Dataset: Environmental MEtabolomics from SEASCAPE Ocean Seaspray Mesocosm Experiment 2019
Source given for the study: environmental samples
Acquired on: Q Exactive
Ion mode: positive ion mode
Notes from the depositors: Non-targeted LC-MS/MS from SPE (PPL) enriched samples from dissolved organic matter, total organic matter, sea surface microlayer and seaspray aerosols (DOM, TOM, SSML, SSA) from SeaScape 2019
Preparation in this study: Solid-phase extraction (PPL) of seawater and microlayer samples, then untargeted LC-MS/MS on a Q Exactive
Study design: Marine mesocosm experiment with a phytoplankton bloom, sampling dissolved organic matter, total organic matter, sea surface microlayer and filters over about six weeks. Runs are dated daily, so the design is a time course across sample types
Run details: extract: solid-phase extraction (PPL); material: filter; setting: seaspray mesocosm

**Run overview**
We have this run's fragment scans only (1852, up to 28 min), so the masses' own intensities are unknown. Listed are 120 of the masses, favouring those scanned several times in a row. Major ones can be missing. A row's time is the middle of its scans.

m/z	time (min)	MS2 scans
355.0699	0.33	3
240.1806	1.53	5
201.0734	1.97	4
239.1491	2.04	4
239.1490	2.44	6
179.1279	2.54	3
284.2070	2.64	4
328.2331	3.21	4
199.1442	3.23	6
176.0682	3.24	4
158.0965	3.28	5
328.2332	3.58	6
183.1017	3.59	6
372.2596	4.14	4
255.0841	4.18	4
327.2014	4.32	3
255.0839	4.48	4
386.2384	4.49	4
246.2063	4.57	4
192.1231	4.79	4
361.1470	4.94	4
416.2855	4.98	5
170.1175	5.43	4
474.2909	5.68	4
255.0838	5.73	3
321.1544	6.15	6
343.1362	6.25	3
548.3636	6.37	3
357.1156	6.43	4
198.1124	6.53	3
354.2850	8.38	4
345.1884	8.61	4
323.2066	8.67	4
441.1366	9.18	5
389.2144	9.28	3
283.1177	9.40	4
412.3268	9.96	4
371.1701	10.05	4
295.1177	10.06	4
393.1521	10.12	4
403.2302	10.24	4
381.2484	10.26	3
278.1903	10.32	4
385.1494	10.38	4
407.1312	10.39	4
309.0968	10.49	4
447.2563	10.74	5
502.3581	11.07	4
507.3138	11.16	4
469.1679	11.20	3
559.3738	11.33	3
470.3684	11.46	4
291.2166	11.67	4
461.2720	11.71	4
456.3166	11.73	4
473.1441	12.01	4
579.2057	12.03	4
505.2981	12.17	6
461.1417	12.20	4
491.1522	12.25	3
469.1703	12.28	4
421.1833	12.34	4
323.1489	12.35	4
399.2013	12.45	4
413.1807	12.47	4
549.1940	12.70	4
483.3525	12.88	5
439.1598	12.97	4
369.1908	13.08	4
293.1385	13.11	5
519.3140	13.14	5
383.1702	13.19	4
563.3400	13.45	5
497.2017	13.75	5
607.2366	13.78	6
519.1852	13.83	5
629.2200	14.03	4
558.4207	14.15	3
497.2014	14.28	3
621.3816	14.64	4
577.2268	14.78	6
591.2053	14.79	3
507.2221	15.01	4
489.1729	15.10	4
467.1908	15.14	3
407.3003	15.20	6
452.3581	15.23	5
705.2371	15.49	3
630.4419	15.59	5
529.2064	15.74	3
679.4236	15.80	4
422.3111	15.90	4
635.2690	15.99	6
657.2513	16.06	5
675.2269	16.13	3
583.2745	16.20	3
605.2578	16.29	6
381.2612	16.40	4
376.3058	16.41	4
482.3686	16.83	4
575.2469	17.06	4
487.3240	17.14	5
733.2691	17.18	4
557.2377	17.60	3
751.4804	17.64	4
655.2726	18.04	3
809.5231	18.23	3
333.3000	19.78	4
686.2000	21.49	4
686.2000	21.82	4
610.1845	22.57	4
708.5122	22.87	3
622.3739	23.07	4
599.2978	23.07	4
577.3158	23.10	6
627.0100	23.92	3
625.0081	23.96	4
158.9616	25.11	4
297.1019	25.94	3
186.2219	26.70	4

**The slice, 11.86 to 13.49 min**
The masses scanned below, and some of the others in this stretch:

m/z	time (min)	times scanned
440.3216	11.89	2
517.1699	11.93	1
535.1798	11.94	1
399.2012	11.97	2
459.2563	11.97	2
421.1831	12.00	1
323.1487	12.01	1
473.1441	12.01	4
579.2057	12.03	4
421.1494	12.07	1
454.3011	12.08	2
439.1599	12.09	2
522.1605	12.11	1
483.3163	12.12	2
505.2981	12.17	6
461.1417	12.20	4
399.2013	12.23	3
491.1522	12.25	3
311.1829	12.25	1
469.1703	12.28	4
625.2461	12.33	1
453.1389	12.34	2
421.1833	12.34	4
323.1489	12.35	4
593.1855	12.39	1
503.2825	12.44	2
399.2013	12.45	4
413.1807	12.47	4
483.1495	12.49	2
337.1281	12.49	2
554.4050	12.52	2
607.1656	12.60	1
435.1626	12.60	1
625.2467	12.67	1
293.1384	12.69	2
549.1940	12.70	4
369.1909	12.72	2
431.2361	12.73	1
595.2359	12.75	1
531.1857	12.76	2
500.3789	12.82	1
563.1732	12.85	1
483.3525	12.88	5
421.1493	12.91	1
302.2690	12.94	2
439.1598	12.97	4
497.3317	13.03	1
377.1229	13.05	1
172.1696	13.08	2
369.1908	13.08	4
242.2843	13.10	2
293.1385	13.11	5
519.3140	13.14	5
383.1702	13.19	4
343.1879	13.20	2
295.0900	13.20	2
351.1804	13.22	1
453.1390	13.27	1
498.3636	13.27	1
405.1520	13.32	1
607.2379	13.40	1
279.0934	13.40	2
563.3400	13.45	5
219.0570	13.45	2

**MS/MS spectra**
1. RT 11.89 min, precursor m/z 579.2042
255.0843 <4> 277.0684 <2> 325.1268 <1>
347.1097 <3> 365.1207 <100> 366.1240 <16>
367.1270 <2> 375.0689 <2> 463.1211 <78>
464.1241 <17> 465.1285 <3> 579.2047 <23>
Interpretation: Ion C26H36NaO13+, likely [M+Na]+ of C26H36O13; structure open. Estimated probability 0.95.
Peak formulas, by exact mass:
365.1207 = C16H22NaO8+
463.1211 = C20H24NaO11+
579.2047 = C26H36NaO13+ (precursor)

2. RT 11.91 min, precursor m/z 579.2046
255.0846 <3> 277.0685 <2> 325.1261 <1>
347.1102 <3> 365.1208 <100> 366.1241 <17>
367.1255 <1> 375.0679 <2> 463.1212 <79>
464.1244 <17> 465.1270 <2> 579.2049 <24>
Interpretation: Ion C26H36NaO13+, likely [M+Na]+ of C26H36O13; structure open. Estimated probability 0.95.
Peak formulas, by exact mass:
365.1208 = C16H22NaO8+
463.1212 = C20H24NaO11+
579.2049 = C26H36NaO13+ (precursor)

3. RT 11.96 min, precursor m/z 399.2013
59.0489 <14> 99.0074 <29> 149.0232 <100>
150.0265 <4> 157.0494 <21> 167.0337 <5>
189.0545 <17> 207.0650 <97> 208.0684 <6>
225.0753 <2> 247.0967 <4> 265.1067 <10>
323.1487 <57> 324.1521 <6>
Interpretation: Ion C20H31O8+, likely [M+H]+ of C20H30O8; structure open. Estimated probability 0.94. Class: Benzene and substituted derivatives.
Peak formulas, by exact mass:
59.0489 = C3H7O+
99.0074 = C4H3O3+
149.0232 = C8H5O3+
157.0494 = C7H9O4+
167.0337 = C8H7O4+
189.0545 = C11H9O3+
207.0650 = C11H11O4+
265.1067 = C14H17O5+
323.1487 = C17H23O6+ (loss of C3H8O2)
Possible structures for C20H30O8 [M+H]+ (probability):
bis[2-(2-hydroxypropoxy)propyl] benzene-1,4-dicarboxylate, CC(O)COC(C)COC(=O)c1ccc(C(=O)OCC(C)OCC(C)O)cc1: 0.31
CC(O)COCC(C)OC(=O)c1ccc(C(=O)OC(C)COCC(C)O)cc1: 0.12
bis[3-(3-hydroxypropoxy)propyl] benzene-1,4-dicarboxylate, O=C(OCCCOCCCO)c1ccc(C(=O)OCCCOCCCO)cc1: 0.04
something else: 0.53

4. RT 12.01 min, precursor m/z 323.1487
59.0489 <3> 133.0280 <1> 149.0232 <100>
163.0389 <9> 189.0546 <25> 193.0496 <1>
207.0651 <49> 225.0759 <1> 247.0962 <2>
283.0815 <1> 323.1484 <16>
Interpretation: Ion formula C17H23O6+; adduct and structure open. Estimated probability 0.93. Class: Benzene and substituted derivatives. May be an in-source fragment.
Peak formulas, by exact mass:
149.0232 = C8H5O3+
163.0389 = C9H7O3+
189.0546 = C11H9O3+
207.0651 = C11H11O4+
323.1484 = C17H23O6+ (precursor)

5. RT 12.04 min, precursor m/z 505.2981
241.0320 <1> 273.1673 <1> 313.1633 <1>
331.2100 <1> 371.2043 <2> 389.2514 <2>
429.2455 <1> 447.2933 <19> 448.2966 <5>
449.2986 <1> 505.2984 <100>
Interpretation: Ion C23H46NaO10+, likely [M+Na]+ of C23H46O10; structure open. Estimated probability 0.97.
Peak formulas, by exact mass:
273.1673 = C12H26NaO5+
331.2100 = C15H32NaO6+
371.2043 = C17H32NaO7+
389.2514 = C18H38NaO7+
429.2455 = C20H38NaO8+ (loss of C3H8O2)
447.2933 = C21H44NaO8+ (loss of C2H2O2)
505.2984 = C23H46NaO10+ (precursor)
Possible structures for C23H46O10 [M+Na]+ (probability):
CC(O)COC(C)COC(C)COC(C)COC(C)COC(C)COC(C)COCC(=O)O (in silico): 0.12
CC(CO)OCC(C)OCC(C)OCC(C)OCC(C)OCC(C)OCC(C)OCC(=O)O (in silico): 0.07
something else: 0.81

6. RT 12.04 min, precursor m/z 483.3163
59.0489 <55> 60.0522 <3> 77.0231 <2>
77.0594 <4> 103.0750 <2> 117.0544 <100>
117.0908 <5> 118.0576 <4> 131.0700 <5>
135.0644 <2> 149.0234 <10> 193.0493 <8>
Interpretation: Comes out with scan 5, and together they fit one molecule, C23H46O10, as [M+Na]+ there and [M+H]+ here. The ion is then C23H47O10+.
Peak formulas, by exact mass:
59.0489 = C3H7O+
117.0544 = C5H9O3+
117.0908 = C6H13O2+
131.0700 = C6H11O3+
149.0234 = C8H5O3+
193.0493 = C10H9O4+
Possible structures for C23H46O10 [M+H]+ (probability):
CC(CO)OCC(C)OCC(C)OCC(C)OCC(C)OCC(C)OCC(C)OCC(=O)O (in silico): 0.09
CC(O)COC(C)COC(C)COC(C)COC(C)COC(C)COC(C)COCC(=O)O (in silico): 0.03
something else: 0.88

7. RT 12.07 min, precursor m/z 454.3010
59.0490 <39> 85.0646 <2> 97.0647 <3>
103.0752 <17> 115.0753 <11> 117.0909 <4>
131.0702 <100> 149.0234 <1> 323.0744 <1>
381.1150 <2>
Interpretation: Best ion formula, uncertain: C21H44NO9+. Estimated probability 0.64.
Peak formulas, by exact mass:
59.0490 = C3H7O+
103.0752 = C5H11O2+
115.0753 = C6H11O2+
131.0702 = C6H11O3+

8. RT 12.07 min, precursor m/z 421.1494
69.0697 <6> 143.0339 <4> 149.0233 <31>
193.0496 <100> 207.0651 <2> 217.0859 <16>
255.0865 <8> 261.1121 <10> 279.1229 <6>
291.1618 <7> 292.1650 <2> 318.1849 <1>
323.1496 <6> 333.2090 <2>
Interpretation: Best ion formula, uncertain: C21H25O9+. Estimated probability 0.67.
Peak formulas, by exact mass:
69.0697 = C5H9+
149.0233 = C8H5O3+
193.0496 = C10H9O4+
217.0859 = C13H13O3+
255.0865 = C12H15O6+
261.1121 = C15H17O4+
279.1229 = C15H19O5+
323.1496 = C17H23O6+ (loss of C4H2O3)

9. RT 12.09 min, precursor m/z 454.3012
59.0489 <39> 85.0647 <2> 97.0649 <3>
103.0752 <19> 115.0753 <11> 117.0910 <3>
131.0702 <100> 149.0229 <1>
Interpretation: Best ion formula, uncertain: C21H44NO9+. Estimated probability 0.64.
Peak formulas, by exact mass:
59.0489 = C3H7O+
103.0752 = C5H11O2+
115.0753 = C6H11O2+
131.0702 = C6H11O3+

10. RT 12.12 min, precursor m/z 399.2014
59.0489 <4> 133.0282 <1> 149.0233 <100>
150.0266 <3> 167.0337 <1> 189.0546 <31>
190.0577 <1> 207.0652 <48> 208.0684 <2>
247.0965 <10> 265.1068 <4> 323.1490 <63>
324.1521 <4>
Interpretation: Ion C20H31O8+, likely [M+H]+ of C20H30O8; structure open. Estimated probability 0.93. Class: Benzene and substituted derivatives.
Peak formulas, by exact mass:
149.0233 = C8H5O3+
189.0546 = C11H9O3+
207.0652 = C11H11O4+
265.1068 = C14H17O5+
323.1490 = C17H23O6+ (loss of C3H8O2)
Possible structures for C20H30O8 [M+H]+ (probability):
bis[2-(2-hydroxypropoxy)propyl] benzene-1,4-dicarboxylate, CC(O)COC(C)COC(=O)c1ccc(C(=O)OCC(C)OCC(C)O)cc1: 0.21
CC(O)COCC(C)OC(=O)c1ccc(C(=O)OC(C)COCC(C)O)cc1: 0.08
bis[3-(3-hydroxypropoxy)propyl] benzene-1,4-dicarboxylate, O=C(OCCCOCCCO)c1ccc(C(=O)OCCCOCCCO)cc1: 0.06
bis[3-(3-hydroxypropoxy)propyl] benzene-1,3-dicarboxylate, O=C(OCCCOCCCO)c1cccc(C(=O)OCCCOCCCO)c1: 0.05
something else: 0.60

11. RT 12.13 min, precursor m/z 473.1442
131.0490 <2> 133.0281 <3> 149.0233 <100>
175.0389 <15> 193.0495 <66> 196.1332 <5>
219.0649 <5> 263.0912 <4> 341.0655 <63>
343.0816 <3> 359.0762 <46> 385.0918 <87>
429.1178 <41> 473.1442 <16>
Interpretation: Ion formula C24H25O10+; adduct and structure open. Estimated probability 0.96. Class: Carboxylic acids and derivatives.
Peak formulas, by exact mass:
149.0233 = C8H5O3+
175.0389 = C10H7O3+
193.0495 = C10H9O4+
219.0649 = C12H11O4+
341.0655 = C18H13O7+
359.0762 = C18H15O8+
385.0918 = C20H17O8+ (loss of C4H8O2)
429.1178 = C22H21O9+ (loss of C2H4O)
473.1442 = C24H25O10+ (precursor)

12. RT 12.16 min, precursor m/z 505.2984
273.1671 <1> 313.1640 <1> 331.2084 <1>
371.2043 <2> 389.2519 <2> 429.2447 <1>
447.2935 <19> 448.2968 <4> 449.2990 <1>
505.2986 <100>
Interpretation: Ion C23H46NaO10+, likely [M+Na]+ of C23H46O10; structure open. Estimated probability 0.97.
Peak formulas, by exact mass:
273.1671 = C12H26NaO5+
331.2084 = C15H32NaO6+
371.2043 = C17H32NaO7+
429.2447 = C20H38NaO8+ (loss of C3H8O2)
505.2986 = C23H46NaO10+ (precursor)
Possible structures for C23H46O10 [M+Na]+ (probability):
CC(O)COC(C)COC(C)COC(C)COC(C)COC(C)COC(C)COCC(=O)O (in silico): 0.12
CC(CO)OCC(C)OCC(C)OCC(C)OCC(C)OCC(C)OCC(C)OCC(=O)O (in silico): 0.07
something else: 0.81

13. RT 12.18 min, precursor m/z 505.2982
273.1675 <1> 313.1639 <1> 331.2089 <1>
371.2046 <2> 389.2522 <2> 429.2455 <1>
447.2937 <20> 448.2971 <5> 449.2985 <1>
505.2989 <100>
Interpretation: Ion C23H46NaO10+, likely [M+Na]+ of C23H46O10; structure open. Estimated probability 0.97.
Peak formulas, by exact mass:
273.1675 = C12H26NaO5+
331.2089 = C15H32NaO6+
371.2046 = C17H32NaO7+
389.2522 = C20H37O7+
429.2455 = C20H38NaO8+ (loss of C3H8O2)
505.2989 = C23H46NaO10+ (precursor)
Possible structures for C23H46O10 [M+Na]+ (probability):
CC(O)COC(C)COC(C)COC(C)COC(C)COC(C)COC(C)COCC(=O)O (in silico): 0.12
CC(CO)OCC(C)OCC(C)OCC(C)OCC(C)OCC(C)OCC(C)OCC(=O)O (in silico): 0.07
something else: 0.81

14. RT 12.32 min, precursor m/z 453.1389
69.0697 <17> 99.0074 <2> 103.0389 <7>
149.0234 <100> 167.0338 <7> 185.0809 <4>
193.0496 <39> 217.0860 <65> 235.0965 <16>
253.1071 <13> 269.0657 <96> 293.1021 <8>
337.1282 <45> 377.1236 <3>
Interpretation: Best ion formula, uncertain: C21H25O11+. Estimated probability 0.89.
Peak formulas, by exact mass:
69.0697 = C5H9+
103.0389 = C4H7O3+
149.0234 = C8H5O3+
167.0338 = C8H7O4+
193.0496 = C10H9O4+
217.0860 = C13H13O3+
235.0965 = C13H15O4+
253.1071 = C13H17O5+
269.0657 = C12H13O7+
293.1021 = C15H17O6+
337.1282 = C17H21O7+

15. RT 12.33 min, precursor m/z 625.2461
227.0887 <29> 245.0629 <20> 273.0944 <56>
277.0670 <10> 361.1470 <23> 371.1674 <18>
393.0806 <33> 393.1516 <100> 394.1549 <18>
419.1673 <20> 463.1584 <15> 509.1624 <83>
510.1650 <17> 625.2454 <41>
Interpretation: Ion C28H42NaO14+, likely [M+Na]+ of C28H42O14; structure open. Estimated probability 0.97. Class: Benzene and substituted derivatives.
Peak formulas, by exact mass:
227.0887 = C9H16NaO5+
245.0629 = C8H14NaO7+
273.0944 = C10H18NaO7+
361.1470 = C14H26NaO9+
371.1674 = C16H28NaO8+
393.1516 = C18H26NaO8+
419.1673 = C20H28NaO8+
463.1584 = C21H28NaO10+
509.1624 = C22H30NaO12+
625.2454 = C28H42NaO14+ (precursor)

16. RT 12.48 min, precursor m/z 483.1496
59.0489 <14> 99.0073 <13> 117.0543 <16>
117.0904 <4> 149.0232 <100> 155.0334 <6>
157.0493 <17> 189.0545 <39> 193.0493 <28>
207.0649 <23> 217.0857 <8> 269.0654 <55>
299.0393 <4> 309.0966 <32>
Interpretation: Ion C22H27O12+, likely [M+H]+ of C22H26O12; structure open. Estimated probability 0.75.
Peak formulas, by exact mass:
59.0489 = C3H7O+
99.0073 = C4H3O3+
117.0543 = C5H9O3+
117.0904 = C6H13O2+
149.0232 = C8H5O3+
155.0334 = C7H7O4+
157.0493 = C7H9O4+
189.0545 = C11H9O3+
193.0493 = C10H9O4+
207.0649 = C11H11O4+
217.0857 = C13H13O3+
269.0654 = C12H13O7+
299.0393 = C12H11O9+
309.0966 = C15H17O7+

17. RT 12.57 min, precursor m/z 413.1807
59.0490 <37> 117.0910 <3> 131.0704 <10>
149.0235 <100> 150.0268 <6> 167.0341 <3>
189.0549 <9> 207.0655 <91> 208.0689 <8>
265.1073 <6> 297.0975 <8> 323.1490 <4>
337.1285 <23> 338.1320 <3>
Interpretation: Ion C20H29O9+, likely [M+H]+ of C20H28O9; structure open. Estimated probability 0.85. Class: Benzene and substituted derivatives.
Peak formulas, by exact mass:
59.0490 = C3H7O+
131.0704 = C6H11O3+
149.0235 = C8H5O3+
189.0549 = C11H9O3+
207.0655 = C11H11O4+
265.1073 = C14H17O5+
297.0975 = C14H17O7+
323.1490 = C17H23O6+ (loss of C3H6O3)
337.1285 = C17H21O7+ (loss of C3H8O2)

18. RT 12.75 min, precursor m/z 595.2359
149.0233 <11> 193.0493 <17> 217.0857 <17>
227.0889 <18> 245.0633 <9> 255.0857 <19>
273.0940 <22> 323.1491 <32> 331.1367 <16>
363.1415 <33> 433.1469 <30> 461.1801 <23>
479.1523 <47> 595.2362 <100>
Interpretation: Ion C27H40NaO13+, likely [M+Na]+ of C27H40O13; structure open. Estimated probability 0.94.
Peak formulas, by exact mass:
149.0233 = C8H5O3+
193.0493 = C10H9O4+
217.0857 = C13H13O3+
227.0889 = C9H16NaO5+
245.0633 = C8H14NaO7+
255.0857 = C12H15O6+
273.0940 = C10H18NaO7+
323.1491 = C17H23O6+
331.1367 = C13H24NaO8+
363.1415 = C17H24NaO7+
433.1469 = C20H26NaO9+
461.1801 = C24H29O9+
479.1523 = C21H28NaO11+
595.2362 = C27H40NaO13+ (precursor)

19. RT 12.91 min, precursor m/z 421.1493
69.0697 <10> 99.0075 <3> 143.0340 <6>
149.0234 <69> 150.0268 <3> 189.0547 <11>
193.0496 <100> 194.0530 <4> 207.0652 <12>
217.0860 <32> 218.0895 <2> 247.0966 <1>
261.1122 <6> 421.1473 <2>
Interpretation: Best ion formula, uncertain: C21H25O9+. Estimated probability 0.67.
Peak formulas, by exact mass:
69.0697 = C5H9+
143.0340 = C6H7O4+
149.0234 = C8H5O3+
189.0547 = C11H9O3+
193.0496 = C10H9O4+
207.0652 = C11H11O4+
217.0860 = C13H13O3+
261.1122 = C15H17O4+
421.1473 = C21H25O9+ (precursor)

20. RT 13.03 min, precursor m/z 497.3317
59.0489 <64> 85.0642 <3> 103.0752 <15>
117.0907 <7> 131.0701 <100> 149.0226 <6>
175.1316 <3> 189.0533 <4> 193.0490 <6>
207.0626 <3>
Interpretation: Ion formula C24H49O10+; adduct and structure open. Estimated probability 0.97.
Peak formulas, by exact mass:
59.0489 = C3H7O+
103.0752 = C5H11O2+
117.0907 = C6H13O2+
131.0701 = C6H11O3+
149.0226 = C8H5O3+
193.0490 = C10H9O4+

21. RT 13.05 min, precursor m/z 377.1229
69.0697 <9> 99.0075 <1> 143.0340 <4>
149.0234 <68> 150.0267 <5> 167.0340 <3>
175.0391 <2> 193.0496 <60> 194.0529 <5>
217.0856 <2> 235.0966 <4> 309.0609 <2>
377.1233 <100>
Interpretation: Best ion formula, uncertain: C19H21O8+. Estimated probability 0.75.
Peak formulas, by exact mass:
69.0697 = C5H9+
143.0340 = C6H7O4+
149.0234 = C8H5O3+
167.0340 = C8H7O4+
193.0496 = C10H9O4+
235.0966 = C13H15O4+
377.1233 = C19H21O8+ (precursor)

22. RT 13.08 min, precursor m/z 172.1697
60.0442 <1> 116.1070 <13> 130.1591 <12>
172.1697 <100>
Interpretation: Likely N,N-Dibutylacetamide, CCCCN(CCCC)C(C)=O (C10H21NO, [M+H]+). Estimated probability 0.71.
Peak formulas, by exact mass:
60.0442 = C2H6NO+
116.1070 = C6H14NO+ (piece *N(CCCC)C(C)=O)
130.1591 = C8H20N+ (loss of C2H2O)
172.1697 = C10H22NO+ (precursor)
Possible structures for C10H21NO [M+H]+ (probability):
N,N-Dibutylacetamide, CCCCN(CCCC)C(C)=O: 0.71
something else: 0.29

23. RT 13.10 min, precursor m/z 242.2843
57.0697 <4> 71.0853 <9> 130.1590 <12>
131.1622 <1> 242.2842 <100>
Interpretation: Ion formula C16H36N+; adduct and structure open. Estimated probability 1.00. Class: Organonitrogen compounds.
Peak formulas, by exact mass:
57.0697 = C4H9+
71.0853 = C5H11+
130.1590 = C8H20N+
242.2842 = C16H36N+ (precursor)

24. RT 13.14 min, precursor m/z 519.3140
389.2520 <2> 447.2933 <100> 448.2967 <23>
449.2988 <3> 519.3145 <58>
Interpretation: Ion C24H48NaO10+, likely [M+Na]+ of C24H48O10; structure open. Estimated probability 0.85. Class: Carboxylic acids and derivatives.
Peak formulas, by exact mass:
447.2933 = C21H44NaO8+ (loss of C3H4O2)
519.3145 = C24H48NaO10+ (precursor)
Possible structures for C24H48O10 [M+Na]+ (probability):
CC(O)COC(C)COC(C)COC(C)COC(C)COC(C)COC(C)COCCC(=O)O: 0.22
CC(O)COC(C)COC(C)COC(C)COC(C)COC(C)COC(C)COC(C)C(=O)O (in silico): 0.04
CCCCCCCOCCOCCOCCOCCOCCOCCOCCOCCC(=O)O: 0.03
CC(CO)OCC(C)OCC(C)OCC(C)OCC(C)OCC(C)OCC(C)OCCC(=O)O (in silico): 0.03
something else: 0.68

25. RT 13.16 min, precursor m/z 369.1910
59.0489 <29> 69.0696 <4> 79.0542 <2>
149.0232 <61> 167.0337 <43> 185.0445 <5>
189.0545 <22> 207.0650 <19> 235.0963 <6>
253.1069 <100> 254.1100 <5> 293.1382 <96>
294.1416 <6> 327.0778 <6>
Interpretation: Ion C19H29O7+, likely [M+H]+ of C19H28O7; structure open. Estimated probability 0.75.
Peak formulas, by exact mass:
59.0489 = C3H7O+
149.0232 = C8H5O3+
167.0337 = C8H7O4+
185.0445 = C8H9O5+
189.0545 = C11H9O3+
207.0650 = C11H11O4+
235.0963 = C13H15O4+
253.1069 = C13H17O5+
293.1382 = C16H21O5+ (loss of C3H8O2)

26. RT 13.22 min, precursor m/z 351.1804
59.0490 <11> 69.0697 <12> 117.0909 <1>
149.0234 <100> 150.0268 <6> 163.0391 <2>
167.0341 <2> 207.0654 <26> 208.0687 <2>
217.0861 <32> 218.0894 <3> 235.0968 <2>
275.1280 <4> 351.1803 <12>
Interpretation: Best ion formula, uncertain: C19H27O6+. Estimated probability 0.89. Class: Benzene and substituted derivatives.
Peak formulas, by exact mass:
59.0490 = C3H7O+
69.0697 = C5H9+
149.0234 = C8H5O3+
207.0654 = C11H11O4+
217.0861 = C13H13O3+
275.1280 = C16H19O4+ (loss of C3H8O2)
351.1803 = C19H27O6+ (precursor)

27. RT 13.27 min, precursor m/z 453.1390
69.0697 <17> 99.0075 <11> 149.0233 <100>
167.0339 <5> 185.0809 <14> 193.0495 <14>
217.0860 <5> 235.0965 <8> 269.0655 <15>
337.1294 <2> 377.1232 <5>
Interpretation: Best ion formula, uncertain: C21H25O11+. Estimated probability 0.89.
Peak formulas, by exact mass:
69.0697 = C5H9+
99.0075 = C4H3O3+
149.0233 = C8H5O3+
167.0339 = C8H7O4+
185.0809 = C9H13O4+
193.0495 = C10H9O4+
217.0860 = C13H13O3+
235.0965 = C13H15O4+
269.0655 = C12H13O7+
377.1232 = C19H21O8+ (loss of C2H4O3)

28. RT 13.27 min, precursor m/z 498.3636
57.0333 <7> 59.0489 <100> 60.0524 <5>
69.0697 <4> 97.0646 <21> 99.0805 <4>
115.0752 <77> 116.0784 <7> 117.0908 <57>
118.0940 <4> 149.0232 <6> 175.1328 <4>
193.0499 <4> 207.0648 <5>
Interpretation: Ion C24H52NO9+, likely [M+NH4]+ of C24H48O9; structure open. Estimated probability 0.87. Class: Organooxygen compounds.
Peak formulas, by exact mass:
57.0333 = C3H5O+
59.0489 = C3H7O+
97.0646 = C6H9O+
115.0752 = C6H11O2+
117.0908 = C6H13O2+
149.0232 = C8H5O3+
175.1328 = C9H19O3+
207.0648 = C11H11O4+

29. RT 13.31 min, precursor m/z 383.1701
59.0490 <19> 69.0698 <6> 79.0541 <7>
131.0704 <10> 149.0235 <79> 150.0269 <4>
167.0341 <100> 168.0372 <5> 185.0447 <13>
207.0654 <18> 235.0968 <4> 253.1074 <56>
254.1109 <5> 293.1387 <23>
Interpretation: Ion C19H27O8+, likely [M+H]+ of C19H26O8; structure open. Estimated probability 0.75. Class: Benzene and substituted derivatives.
Peak formulas, by exact mass:
59.0490 = C3H7O+
69.0698 = C5H9+
79.0541 = C6H7+
131.0704 = C6H11O3+
149.0235 = C8H5O3+
167.0341 = C8H7O4+
185.0447 = C8H9O5+
207.0654 = C11H11O4+
235.0968 = C13H15O4+
253.1074 = C13H17O5+
293.1387 = C16H21O5+ (loss of C3H6O3)

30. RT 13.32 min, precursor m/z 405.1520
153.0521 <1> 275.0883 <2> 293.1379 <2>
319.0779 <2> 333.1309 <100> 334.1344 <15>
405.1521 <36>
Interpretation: Ion C19H26NaO8+, likely [M+Na]+ of C19H26O8; structure open. Estimated probability 0.97.
Peak formulas, by exact mass:
333.1309 = C16H22NaO6+ (loss of C3H4O2)
405.1521 = C19H26NaO8+ (precursor)

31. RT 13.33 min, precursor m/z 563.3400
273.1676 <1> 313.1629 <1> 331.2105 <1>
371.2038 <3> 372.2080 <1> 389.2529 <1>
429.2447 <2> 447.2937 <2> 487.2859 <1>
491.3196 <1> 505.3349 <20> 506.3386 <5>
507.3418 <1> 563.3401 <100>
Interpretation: Ion C26H52NaO11+, likely [M+Na]+ of C26H52O11; structure open. Estimated probability 0.81.
Peak formulas, by exact mass:
273.1676 = C12H26NaO5+
313.1629 = C14H26NaO6+
331.2105 = C17H31O6+
371.2038 = C17H32NaO7+
389.2529 = C20H37O7+
429.2447 = C20H38NaO8+
487.2859 = C23H44NaO9+ (loss of C3H8O2)
505.3349 = C24H50NaO9+ (loss of C2H2O2)
563.3401 = C26H52NaO11+ (precursor)
Possible structures for C26H52O11 [M+Na]+ (probability):
CC(O)COC(C)COC(C)COC(C)COC(C)COC(C)COC(C)COC(C)COCC(=O)O (in silico): 0.09
CC(CO)OCC(C)OCC(C)OCC(C)OCC(C)OCC(C)OCC(C)OCC(C)OCC(=O)O (in silico): 0.06
something else: 0.85

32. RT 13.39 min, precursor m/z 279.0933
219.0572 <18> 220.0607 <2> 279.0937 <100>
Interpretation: Best ion formula, uncertain: C18H16OP+. This scan alone may not settle the call.

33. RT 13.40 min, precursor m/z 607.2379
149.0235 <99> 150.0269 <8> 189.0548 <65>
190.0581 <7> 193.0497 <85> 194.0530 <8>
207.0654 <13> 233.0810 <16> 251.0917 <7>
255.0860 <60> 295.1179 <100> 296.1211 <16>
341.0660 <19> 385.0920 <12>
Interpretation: Best ion formula, uncertain: C28H40NaO13+. This scan alone may not settle the call. Estimated probability 0.66.
Peak formulas, by exact mass:
149.0235 = C8H5O3+
189.0548 = C11H9O3+
193.0497 = C10H9O4+
207.0654 = C11H11O4+
233.0810 = C13H13O4+
251.0917 = C13H15O5+
255.0860 = C12H15O6+
295.1179 = C15H19O6+

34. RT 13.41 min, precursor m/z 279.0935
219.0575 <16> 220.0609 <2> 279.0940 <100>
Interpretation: Best ion formula, uncertain: C18H16OP+. This scan alone may not settle the call.

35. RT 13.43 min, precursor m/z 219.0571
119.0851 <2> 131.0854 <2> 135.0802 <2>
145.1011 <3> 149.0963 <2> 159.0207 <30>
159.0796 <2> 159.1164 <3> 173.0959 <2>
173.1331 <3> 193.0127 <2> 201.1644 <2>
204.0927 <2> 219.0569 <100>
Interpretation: Best ion formula, uncertain: C12H12O2P+.

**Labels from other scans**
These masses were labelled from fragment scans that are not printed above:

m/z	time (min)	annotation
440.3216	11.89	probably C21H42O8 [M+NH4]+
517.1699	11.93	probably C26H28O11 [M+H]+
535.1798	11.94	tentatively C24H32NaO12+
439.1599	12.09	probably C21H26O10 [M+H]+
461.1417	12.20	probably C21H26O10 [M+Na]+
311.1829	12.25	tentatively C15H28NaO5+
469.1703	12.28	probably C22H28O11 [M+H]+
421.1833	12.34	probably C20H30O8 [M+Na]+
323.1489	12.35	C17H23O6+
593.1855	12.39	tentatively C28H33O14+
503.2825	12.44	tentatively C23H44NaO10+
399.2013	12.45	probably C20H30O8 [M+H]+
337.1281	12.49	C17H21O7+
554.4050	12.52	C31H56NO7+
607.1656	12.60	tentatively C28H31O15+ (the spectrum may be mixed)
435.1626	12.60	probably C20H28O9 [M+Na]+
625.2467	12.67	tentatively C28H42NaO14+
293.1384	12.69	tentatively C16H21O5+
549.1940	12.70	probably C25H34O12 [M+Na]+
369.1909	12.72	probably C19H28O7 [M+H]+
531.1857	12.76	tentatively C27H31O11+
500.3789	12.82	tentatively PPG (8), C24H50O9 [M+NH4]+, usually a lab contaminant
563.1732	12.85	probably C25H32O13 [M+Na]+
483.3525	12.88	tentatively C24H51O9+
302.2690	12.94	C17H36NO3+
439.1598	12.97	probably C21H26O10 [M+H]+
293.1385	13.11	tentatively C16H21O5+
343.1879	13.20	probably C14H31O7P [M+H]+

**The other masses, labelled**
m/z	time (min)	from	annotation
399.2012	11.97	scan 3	probably C20H30O8 [M+H]+
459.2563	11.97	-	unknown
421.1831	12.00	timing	probably [M+Na]+ of the molecule that gives 399.2012 (C20H30O8)
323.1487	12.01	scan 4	C17H23O6+
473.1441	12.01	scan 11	C24H25O10+
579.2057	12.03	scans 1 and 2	probably C26H36O13 [M+Na]+
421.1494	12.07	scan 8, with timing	probably [M+H-H2O]+ of the molecule that gives 439.1599 (C21H26O10)
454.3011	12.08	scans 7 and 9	tentatively C21H44NO9+
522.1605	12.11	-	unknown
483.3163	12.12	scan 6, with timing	probably [M+H]+ of the molecule that gives 505.2981 (C23H46O10)
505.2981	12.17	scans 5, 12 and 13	probably C23H46O10 [M+Na]+
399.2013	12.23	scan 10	probably C20H30O8 [M+H]+
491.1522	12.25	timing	probably [M+Na]+ of the molecule that gives 469.1703 (C22H28O11)
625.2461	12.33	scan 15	probably C28H42O14 [M+Na]+
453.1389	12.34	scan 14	tentatively C21H25O11+
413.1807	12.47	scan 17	probably C20H28O9 [M+H]+
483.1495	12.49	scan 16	probably C22H26O12 [M+H]+
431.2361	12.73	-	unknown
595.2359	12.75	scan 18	probably C27H40O13 [M+Na]+
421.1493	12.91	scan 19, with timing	probably [M+H-H2O]+ of the molecule that gives 439.1598 (C21H26O10)
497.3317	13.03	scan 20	C24H49O10+
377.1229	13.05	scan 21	tentatively C19H21O8+
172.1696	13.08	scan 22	likely N,N-Dibutylacetamide, C10H21NO [M+H]+, usually a lab contaminant
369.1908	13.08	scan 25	probably C19H28O7 [M+H]+
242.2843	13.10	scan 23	C16H36N+
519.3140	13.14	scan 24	probably C24H48O10 [M+Na]+
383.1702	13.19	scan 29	probably C19H26O8 [M+H]+
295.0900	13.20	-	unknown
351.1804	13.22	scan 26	tentatively C19H27O6+
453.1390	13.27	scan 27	tentatively C21H25O11+
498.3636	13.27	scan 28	probably C24H48O9 [M+NH4]+
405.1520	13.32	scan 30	probably C19H26O8 [M+Na]+
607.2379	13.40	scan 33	tentatively C28H40NaO13+
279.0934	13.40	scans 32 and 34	tentatively C18H16OP+
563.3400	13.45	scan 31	probably C26H52O11 [M+Na]+
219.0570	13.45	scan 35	tentatively C12H12O2P+

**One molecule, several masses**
- At 11.97 min, 2 masses probably come from one molecule, C20H30O8: 399.2012 [M+H]+ and 421.1831 [M+Na]+.
- At 12.09 min, 2 masses probably come from one molecule, C21H26O10: 439.1599 [M+H]+ and 421.1494 [M+H-H2O]+.
- At 12.17 min, 2 masses probably come from one molecule, C23H46O10: 505.2981 [M+Na]+ and 483.3163 [M+H]+.
- At 12.28 min, 2 masses probably come from one molecule, C22H28O11: 469.1703 [M+H]+ and 491.1522 [M+Na]+.
- At 12.97 min, 2 masses probably come from one molecule, C21H26O10: 439.1598 [M+H]+ and 421.1493 [M+H-H2O]+.